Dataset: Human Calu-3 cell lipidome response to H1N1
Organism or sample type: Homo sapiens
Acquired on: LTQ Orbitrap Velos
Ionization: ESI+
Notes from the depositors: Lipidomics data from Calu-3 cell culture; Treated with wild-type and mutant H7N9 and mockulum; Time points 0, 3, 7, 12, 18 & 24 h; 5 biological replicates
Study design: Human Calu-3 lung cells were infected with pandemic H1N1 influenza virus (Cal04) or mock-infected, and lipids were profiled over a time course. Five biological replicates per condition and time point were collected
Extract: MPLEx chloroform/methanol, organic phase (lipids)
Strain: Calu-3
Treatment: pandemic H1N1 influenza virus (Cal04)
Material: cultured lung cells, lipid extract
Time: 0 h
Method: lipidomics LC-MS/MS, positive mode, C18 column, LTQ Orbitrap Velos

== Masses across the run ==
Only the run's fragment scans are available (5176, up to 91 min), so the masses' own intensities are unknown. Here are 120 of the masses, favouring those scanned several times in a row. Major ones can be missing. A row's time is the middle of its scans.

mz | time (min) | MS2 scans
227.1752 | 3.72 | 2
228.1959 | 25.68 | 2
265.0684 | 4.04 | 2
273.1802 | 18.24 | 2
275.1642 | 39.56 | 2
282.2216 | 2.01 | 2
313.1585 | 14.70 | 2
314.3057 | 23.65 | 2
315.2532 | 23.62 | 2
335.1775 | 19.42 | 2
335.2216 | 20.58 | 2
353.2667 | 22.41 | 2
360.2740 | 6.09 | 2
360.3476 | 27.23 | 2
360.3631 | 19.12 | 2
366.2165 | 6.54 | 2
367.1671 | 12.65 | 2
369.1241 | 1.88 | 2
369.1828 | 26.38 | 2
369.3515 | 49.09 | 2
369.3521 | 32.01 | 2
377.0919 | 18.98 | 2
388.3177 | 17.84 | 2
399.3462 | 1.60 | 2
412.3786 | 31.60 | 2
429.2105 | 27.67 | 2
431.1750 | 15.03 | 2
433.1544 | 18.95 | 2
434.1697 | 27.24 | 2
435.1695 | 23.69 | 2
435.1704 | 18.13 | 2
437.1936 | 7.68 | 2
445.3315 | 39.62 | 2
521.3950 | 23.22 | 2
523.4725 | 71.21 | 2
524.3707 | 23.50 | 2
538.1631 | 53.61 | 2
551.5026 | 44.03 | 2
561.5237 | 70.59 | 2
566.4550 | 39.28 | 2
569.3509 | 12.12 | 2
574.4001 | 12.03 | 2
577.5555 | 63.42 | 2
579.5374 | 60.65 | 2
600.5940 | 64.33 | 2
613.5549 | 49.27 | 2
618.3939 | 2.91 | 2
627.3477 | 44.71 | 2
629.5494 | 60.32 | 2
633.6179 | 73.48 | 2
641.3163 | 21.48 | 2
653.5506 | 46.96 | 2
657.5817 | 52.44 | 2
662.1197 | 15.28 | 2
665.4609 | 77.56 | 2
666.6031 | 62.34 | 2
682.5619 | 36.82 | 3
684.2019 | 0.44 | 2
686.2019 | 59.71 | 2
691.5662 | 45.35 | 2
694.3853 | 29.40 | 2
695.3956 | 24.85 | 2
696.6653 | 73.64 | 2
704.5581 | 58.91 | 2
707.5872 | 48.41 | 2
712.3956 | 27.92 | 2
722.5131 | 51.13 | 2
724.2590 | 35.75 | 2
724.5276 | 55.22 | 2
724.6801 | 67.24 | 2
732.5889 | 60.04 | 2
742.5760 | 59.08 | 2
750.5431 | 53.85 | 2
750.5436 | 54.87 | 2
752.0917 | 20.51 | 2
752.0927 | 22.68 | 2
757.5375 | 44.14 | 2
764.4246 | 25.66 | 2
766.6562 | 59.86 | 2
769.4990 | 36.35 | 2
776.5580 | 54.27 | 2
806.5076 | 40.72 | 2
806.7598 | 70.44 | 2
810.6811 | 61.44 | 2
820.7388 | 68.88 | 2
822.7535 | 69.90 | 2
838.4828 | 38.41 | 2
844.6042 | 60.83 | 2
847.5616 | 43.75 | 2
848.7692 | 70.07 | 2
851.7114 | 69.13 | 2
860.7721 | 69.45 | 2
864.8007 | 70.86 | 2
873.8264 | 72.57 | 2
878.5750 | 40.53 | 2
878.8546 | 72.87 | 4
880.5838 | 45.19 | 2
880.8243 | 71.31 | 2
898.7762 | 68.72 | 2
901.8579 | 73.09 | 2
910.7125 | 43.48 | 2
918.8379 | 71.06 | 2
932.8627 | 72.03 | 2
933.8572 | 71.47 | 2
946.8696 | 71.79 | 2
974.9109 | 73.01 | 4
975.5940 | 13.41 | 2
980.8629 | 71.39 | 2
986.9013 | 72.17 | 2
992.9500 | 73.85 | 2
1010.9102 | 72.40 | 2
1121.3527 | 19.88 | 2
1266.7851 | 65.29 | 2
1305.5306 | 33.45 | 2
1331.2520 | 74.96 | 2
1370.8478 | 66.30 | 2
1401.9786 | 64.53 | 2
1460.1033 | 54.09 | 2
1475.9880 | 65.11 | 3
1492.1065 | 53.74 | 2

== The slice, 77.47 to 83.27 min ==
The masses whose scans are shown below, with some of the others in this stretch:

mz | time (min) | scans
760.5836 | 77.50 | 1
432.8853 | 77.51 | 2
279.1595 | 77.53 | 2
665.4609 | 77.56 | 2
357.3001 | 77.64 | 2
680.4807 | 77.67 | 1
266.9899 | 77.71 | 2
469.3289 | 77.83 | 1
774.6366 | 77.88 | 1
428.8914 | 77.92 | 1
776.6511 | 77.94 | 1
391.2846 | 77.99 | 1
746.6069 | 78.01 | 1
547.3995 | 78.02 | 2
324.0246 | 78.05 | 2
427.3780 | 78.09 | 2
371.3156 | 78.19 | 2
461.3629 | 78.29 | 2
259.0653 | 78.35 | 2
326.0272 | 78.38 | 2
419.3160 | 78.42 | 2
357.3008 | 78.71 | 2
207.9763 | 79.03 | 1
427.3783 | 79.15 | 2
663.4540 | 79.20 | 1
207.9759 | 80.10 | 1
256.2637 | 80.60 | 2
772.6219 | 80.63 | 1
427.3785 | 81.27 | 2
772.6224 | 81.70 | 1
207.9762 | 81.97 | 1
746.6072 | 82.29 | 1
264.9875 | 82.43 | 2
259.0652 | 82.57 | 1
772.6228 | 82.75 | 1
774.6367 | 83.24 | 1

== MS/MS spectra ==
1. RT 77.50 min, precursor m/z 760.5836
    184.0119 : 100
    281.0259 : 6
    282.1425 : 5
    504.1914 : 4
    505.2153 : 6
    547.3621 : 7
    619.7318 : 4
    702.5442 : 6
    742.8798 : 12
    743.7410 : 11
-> Best ion formula, uncertain: C42H83NO8P+. A better scan would help confirm this.

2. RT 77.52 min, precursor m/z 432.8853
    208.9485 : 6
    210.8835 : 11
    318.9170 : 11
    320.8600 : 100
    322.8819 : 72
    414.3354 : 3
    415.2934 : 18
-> Likely inorganic or metal-containing ion. Estimated probability 0.80.

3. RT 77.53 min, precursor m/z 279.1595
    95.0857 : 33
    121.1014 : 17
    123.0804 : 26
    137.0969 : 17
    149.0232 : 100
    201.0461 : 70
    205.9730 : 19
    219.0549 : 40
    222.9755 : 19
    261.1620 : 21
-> Ion C16H23O4+, likely [M+H]+ of C16H22O4; structure open. Estimated probability 0.71.
Assigned peaks:
m/z 149.0232 C8H5O3+ loss of C8H18O
m/z 137.0969 C9H13O+ loss of C7H10O3
m/z 123.0804 C8H11O+ loss of C8H12O3
m/z 121.1014 C9H13+ loss of C7H10O4
m/z 95.0857 C7H11+ loss of C9H12O4

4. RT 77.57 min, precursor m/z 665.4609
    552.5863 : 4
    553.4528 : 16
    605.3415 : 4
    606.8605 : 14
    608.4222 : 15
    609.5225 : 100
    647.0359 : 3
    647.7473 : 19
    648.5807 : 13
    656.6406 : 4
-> Best ion formula, uncertain: C42H64O4P+. The selected precursor is its M+2 isotope peak.

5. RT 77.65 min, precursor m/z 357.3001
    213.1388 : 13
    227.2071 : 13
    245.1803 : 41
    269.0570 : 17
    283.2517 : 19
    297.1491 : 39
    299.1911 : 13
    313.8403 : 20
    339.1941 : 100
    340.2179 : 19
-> Best ion formula, uncertain: C21H41O4+. A better scan would help confirm this. Much of the strong signal is not assigned to this ion.

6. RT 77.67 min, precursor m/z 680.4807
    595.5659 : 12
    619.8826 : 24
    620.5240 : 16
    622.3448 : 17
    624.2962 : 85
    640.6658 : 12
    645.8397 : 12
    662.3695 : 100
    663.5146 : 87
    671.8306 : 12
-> Best ion formula, uncertain: C42H67NO4P+. This ion alone may not settle the call. Much of the strong signal is not assigned to this ion.

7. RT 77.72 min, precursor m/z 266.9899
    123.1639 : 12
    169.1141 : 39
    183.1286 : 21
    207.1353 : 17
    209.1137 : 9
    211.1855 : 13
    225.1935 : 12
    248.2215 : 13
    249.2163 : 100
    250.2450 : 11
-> Likely inorganic or metal-containing ion. A better scan would help confirm this. Estimated probability 0.78.

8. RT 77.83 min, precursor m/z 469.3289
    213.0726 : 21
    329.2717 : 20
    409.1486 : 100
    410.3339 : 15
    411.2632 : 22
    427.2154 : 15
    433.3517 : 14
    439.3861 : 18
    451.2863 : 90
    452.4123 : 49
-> Best ion formula, uncertain: C28H46NaO4+. A better scan would help confirm this.

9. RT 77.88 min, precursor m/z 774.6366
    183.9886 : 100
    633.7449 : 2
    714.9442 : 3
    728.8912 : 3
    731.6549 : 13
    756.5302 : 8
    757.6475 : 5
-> Best ion formula, uncertain: C44H89NO7P+. A better scan would help confirm this.

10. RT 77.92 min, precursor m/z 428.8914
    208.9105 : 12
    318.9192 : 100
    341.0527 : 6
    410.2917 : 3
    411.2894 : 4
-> Composition C9H16Cl6O4P+; not identified further. A better scan would help confirm this.

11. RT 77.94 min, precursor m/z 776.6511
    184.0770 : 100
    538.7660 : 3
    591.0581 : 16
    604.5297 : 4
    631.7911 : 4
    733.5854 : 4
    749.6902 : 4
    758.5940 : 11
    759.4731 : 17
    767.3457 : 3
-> Best ion formula, uncertain: C44H91NO7P+.

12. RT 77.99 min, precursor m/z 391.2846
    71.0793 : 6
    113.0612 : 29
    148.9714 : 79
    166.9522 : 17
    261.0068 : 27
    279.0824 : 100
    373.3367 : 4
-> Best ion formula, uncertain: C24H39O4+. This ion alone may not settle the call. Much of the strong signal is not assigned to this ion.

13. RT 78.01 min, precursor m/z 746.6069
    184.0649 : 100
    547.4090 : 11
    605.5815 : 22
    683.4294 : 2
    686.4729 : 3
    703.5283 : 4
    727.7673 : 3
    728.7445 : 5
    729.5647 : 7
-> Best ion formula, uncertain: C42H85NO7P+. Estimated probability 0.74.

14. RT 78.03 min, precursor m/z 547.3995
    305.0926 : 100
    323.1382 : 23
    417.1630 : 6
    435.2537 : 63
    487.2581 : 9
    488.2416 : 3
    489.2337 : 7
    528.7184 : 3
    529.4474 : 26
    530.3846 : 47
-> Composition C33H55O6+; not identified further. A better scan would help confirm this. Much of the strong signal is not assigned to this ion.

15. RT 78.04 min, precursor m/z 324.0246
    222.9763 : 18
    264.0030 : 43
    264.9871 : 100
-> Likely inorganic or metal-containing ion. A better scan would help confirm this. Estimated probability 0.78.

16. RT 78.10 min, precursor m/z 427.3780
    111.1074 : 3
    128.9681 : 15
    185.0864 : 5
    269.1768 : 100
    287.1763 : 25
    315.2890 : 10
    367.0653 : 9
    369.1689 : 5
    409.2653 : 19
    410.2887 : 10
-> Best ion formula, uncertain: C26H51O4+. Much of the strong signal is not assigned to this ion.

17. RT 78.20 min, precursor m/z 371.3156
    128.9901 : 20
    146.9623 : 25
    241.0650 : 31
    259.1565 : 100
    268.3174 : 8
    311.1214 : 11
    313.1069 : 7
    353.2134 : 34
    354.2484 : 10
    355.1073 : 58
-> Composition C22H43O4+; not identified further. A better scan would help confirm this. Much of the strong signal is not assigned to this ion.

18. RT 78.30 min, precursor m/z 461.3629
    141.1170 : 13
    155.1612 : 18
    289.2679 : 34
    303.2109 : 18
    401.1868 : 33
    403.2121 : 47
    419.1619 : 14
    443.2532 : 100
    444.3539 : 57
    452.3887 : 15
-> Best ion formula, uncertain: C29H49O4+. A better scan would help confirm this.

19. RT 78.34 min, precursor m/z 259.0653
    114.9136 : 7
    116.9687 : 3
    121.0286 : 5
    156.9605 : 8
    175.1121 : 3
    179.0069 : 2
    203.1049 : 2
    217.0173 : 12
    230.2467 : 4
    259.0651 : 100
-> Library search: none. No confident formula. Mass differences fit C3H6 to 217.0173.

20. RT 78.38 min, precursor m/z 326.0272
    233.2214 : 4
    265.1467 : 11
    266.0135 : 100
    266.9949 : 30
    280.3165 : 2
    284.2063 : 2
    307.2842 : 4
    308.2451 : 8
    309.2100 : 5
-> Likely inorganic or metal-containing ion. A better scan would help confirm this. Estimated probability 0.78.

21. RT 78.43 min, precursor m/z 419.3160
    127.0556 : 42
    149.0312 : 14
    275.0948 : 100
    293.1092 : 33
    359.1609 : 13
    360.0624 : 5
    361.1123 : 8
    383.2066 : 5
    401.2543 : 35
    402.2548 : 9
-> Best ion formula, uncertain: C26H43O4+. A better scan would help confirm this. Much of the strong signal is not assigned to this ion.

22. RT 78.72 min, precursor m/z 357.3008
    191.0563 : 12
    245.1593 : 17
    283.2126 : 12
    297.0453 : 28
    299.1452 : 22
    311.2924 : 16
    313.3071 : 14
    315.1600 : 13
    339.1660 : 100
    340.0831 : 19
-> Best ion formula, uncertain: C21H41O4+. A better scan would help confirm this. Much of the strong signal is not assigned to this ion.

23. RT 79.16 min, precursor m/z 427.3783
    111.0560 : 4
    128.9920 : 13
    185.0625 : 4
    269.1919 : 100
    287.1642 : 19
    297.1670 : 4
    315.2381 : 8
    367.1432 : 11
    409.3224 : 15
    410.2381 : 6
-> Composition C26H51O4+; not identified further. A better scan would help confirm this. Much of the strong signal is not assigned to this ion.

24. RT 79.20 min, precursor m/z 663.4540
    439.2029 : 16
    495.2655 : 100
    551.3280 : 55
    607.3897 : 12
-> [M+H]+ of C42H63O4P, probably Tris(2,4-di-tert-butylphenyl)phosphate, CC(C)(C)c1ccc(OP(=O)(Oc2ccc(C(C)(C)C)cc2C(C)(C)C)Oc2ccc(C(C)(C)C)cc2C(C)(C)C)c(C(C)(C)C)c1. Estimated probability 0.80.
Chance of each structure for C42H63O4P [M+H]+:
Tris(2,4-di-tert-butylphenyl)phosphate, CC(C)(C)c1ccc(OP(=O)(Oc2ccc(C(C)(C)C)cc2C(C)(C)C)Oc2ccc(C(C)(C)C)cc2C(C)(C)C)c(C(C)(C)C)c1 0.80
tris(3,5-ditert-butylphenyl) phosphate, CC(C)(C)c1cc(OP(=O)(Oc2cc(C(C)(C)C)cc(C(C)(C)C)c2)Oc2cc(C(C)(C)C)cc(C(C)(C)C)c2)cc(C(C)(C)C)c1 0.04
other 0.16
Assigned peaks:
m/z 607.3897 C38H56O4P+ loss of C4H8
m/z 551.3280 C34H48O4P+ loss of C8H16
m/z 495.2655 C30H40O4P+ loss of C12H24
m/z 439.2029 C26H32O4P+

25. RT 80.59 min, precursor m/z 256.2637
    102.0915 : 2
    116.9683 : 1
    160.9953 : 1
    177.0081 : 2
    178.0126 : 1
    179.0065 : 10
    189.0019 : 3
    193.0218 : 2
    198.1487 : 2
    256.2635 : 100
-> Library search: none. No confident formula. Fragments with one fitting formula: 102.0915 C5H12NO+.

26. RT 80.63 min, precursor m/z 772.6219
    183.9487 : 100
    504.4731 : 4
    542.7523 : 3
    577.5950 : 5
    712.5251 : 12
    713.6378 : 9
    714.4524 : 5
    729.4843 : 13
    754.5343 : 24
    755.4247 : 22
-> Best ion formula, uncertain: C44H87NO7P+. Much of the strong signal is not assigned to this ion.

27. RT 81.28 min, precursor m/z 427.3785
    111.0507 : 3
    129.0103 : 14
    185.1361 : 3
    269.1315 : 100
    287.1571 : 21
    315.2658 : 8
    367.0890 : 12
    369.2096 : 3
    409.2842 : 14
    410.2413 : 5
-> Composition C26H51O4+; not identified further. A better scan would help confirm this. Much of the strong signal is not assigned to this ion.

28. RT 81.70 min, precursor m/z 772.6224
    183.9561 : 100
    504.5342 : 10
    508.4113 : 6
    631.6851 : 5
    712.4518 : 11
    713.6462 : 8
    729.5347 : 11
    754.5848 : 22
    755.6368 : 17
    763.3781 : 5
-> Best ion formula, uncertain: C44H87NO7P+.

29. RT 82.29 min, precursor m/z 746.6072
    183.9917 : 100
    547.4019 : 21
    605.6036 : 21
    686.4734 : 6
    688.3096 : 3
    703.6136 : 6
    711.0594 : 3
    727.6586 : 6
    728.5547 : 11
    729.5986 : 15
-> Best ion formula, uncertain: C42H85NO7P+. Estimated probability 0.65.
Assigned peaks:
m/z 183.9917 C7H5O4P+•

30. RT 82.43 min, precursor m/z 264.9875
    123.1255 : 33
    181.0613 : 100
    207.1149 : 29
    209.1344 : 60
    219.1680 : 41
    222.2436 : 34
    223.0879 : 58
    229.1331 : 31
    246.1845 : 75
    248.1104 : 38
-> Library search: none. No confident formula.

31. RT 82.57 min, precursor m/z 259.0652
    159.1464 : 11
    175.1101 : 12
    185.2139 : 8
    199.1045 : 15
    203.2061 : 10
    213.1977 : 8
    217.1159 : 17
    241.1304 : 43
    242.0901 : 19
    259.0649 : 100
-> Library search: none. No confident formula.

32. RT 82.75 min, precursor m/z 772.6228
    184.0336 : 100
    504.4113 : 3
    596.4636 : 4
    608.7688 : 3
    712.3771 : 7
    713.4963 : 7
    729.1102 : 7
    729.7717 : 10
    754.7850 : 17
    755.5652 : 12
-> Best ion formula, uncertain: C44H87NO7P+. A better scan would help confirm this. Much of the strong signal is not assigned to this ion.

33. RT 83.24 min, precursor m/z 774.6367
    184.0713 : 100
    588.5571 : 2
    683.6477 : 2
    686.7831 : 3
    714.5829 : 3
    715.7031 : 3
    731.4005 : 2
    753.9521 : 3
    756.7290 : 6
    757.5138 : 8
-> Best ion formula, uncertain: C44H89NO7P+.

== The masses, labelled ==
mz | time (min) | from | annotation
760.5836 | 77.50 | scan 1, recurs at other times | tentatively C42H83NO8P+ (perhaps background, or a peak's tail)
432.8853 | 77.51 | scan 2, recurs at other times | probably an inorganic or metal-containing ion (perhaps background, or a peak's tail)
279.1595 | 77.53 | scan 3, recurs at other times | probably C16H22O4 [M+H]+ (perhaps background, or a peak's tail)
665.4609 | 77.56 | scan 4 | perhaps an isotope peak of C42H64O4P+
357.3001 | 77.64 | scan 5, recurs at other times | tentatively C21H41O4+ (the spectrum may be mixed) (perhaps background, or a peak's tail)
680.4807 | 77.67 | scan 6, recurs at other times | tentatively C42H67NO4P+ (the spectrum may be mixed) (perhaps background, or a peak's tail)
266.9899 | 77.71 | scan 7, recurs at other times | probably an inorganic or metal-containing ion (perhaps background, or a peak's tail)
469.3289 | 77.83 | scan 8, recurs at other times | tentatively C28H46NaO4+ (perhaps background, or a peak's tail)
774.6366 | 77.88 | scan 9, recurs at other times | tentatively C44H89NO7P+ (perhaps background, or a peak's tail)
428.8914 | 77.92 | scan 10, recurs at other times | probably C9H16Cl6O4P+ (perhaps background, or a peak's tail)
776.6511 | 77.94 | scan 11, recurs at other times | tentatively C44H91NO7P+ (perhaps background, or a peak's tail)
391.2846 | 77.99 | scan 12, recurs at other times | tentatively C24H39O4+ (the spectrum may be mixed) (perhaps background, or a peak's tail)
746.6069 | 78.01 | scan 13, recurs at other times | tentatively C42H85NO7P+ (perhaps background, or a peak's tail)
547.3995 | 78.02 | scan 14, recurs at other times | probably C33H55O6+ (the spectrum may be mixed) (perhaps background, or a peak's tail)
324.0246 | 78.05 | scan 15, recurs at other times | probably an inorganic or metal-containing ion (perhaps background, or a peak's tail)
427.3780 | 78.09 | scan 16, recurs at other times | tentatively C26H51O4+ (the spectrum may be mixed) (perhaps background, or a peak's tail)
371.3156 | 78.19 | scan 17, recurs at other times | probably C22H43O4+ (the spectrum may be mixed) (perhaps background, or a peak's tail)
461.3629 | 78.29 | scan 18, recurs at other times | tentatively C29H49O4+ (perhaps background, or a peak's tail)
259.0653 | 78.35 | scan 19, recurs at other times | no label (perhaps background, or a peak's tail)
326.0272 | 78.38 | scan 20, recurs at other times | probably an inorganic or metal-containing ion (perhaps background, or a peak's tail)
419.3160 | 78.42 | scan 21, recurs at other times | tentatively C26H43O4+ (the spectrum may be mixed) (perhaps background, or a peak's tail)
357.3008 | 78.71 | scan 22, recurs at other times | tentatively C21H41O4+ (the spectrum may be mixed) (perhaps background, or a peak's tail)
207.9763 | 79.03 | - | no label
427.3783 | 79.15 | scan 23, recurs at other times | probably C26H51O4+ (the spectrum may be mixed) (perhaps background, or a peak's tail)
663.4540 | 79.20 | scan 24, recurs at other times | likely Tris(2,4-di-tert-butylphenyl)phosphate, C42H63O4P [M+H]+, usually a lab contaminant (perhaps background, or a peak's tail)
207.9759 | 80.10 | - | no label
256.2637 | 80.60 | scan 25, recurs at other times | no label (perhaps background, or a peak's tail)
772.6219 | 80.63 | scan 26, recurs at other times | tentatively C44H87NO7P+ (the spectrum may be mixed) (perhaps background, or a peak's tail)
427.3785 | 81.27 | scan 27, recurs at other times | probably C26H51O4+ (the spectrum may be mixed) (perhaps background, or a peak's tail)
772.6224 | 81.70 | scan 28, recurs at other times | tentatively C44H87NO7P+ (perhaps background, or a peak's tail)
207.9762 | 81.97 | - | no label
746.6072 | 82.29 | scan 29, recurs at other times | tentatively C42H85NO7P+ (perhaps background, or a peak's tail)
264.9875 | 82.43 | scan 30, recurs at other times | no label (perhaps background, or a peak's tail)
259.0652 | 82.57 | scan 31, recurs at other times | no label (perhaps background, or a peak's tail)
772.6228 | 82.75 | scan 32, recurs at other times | tentatively C44H87NO7P+ (the spectrum may be mixed) (perhaps background, or a peak's tail)
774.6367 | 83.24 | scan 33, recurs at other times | tentatively C44H89NO7P+ (perhaps background, or a peak's tail)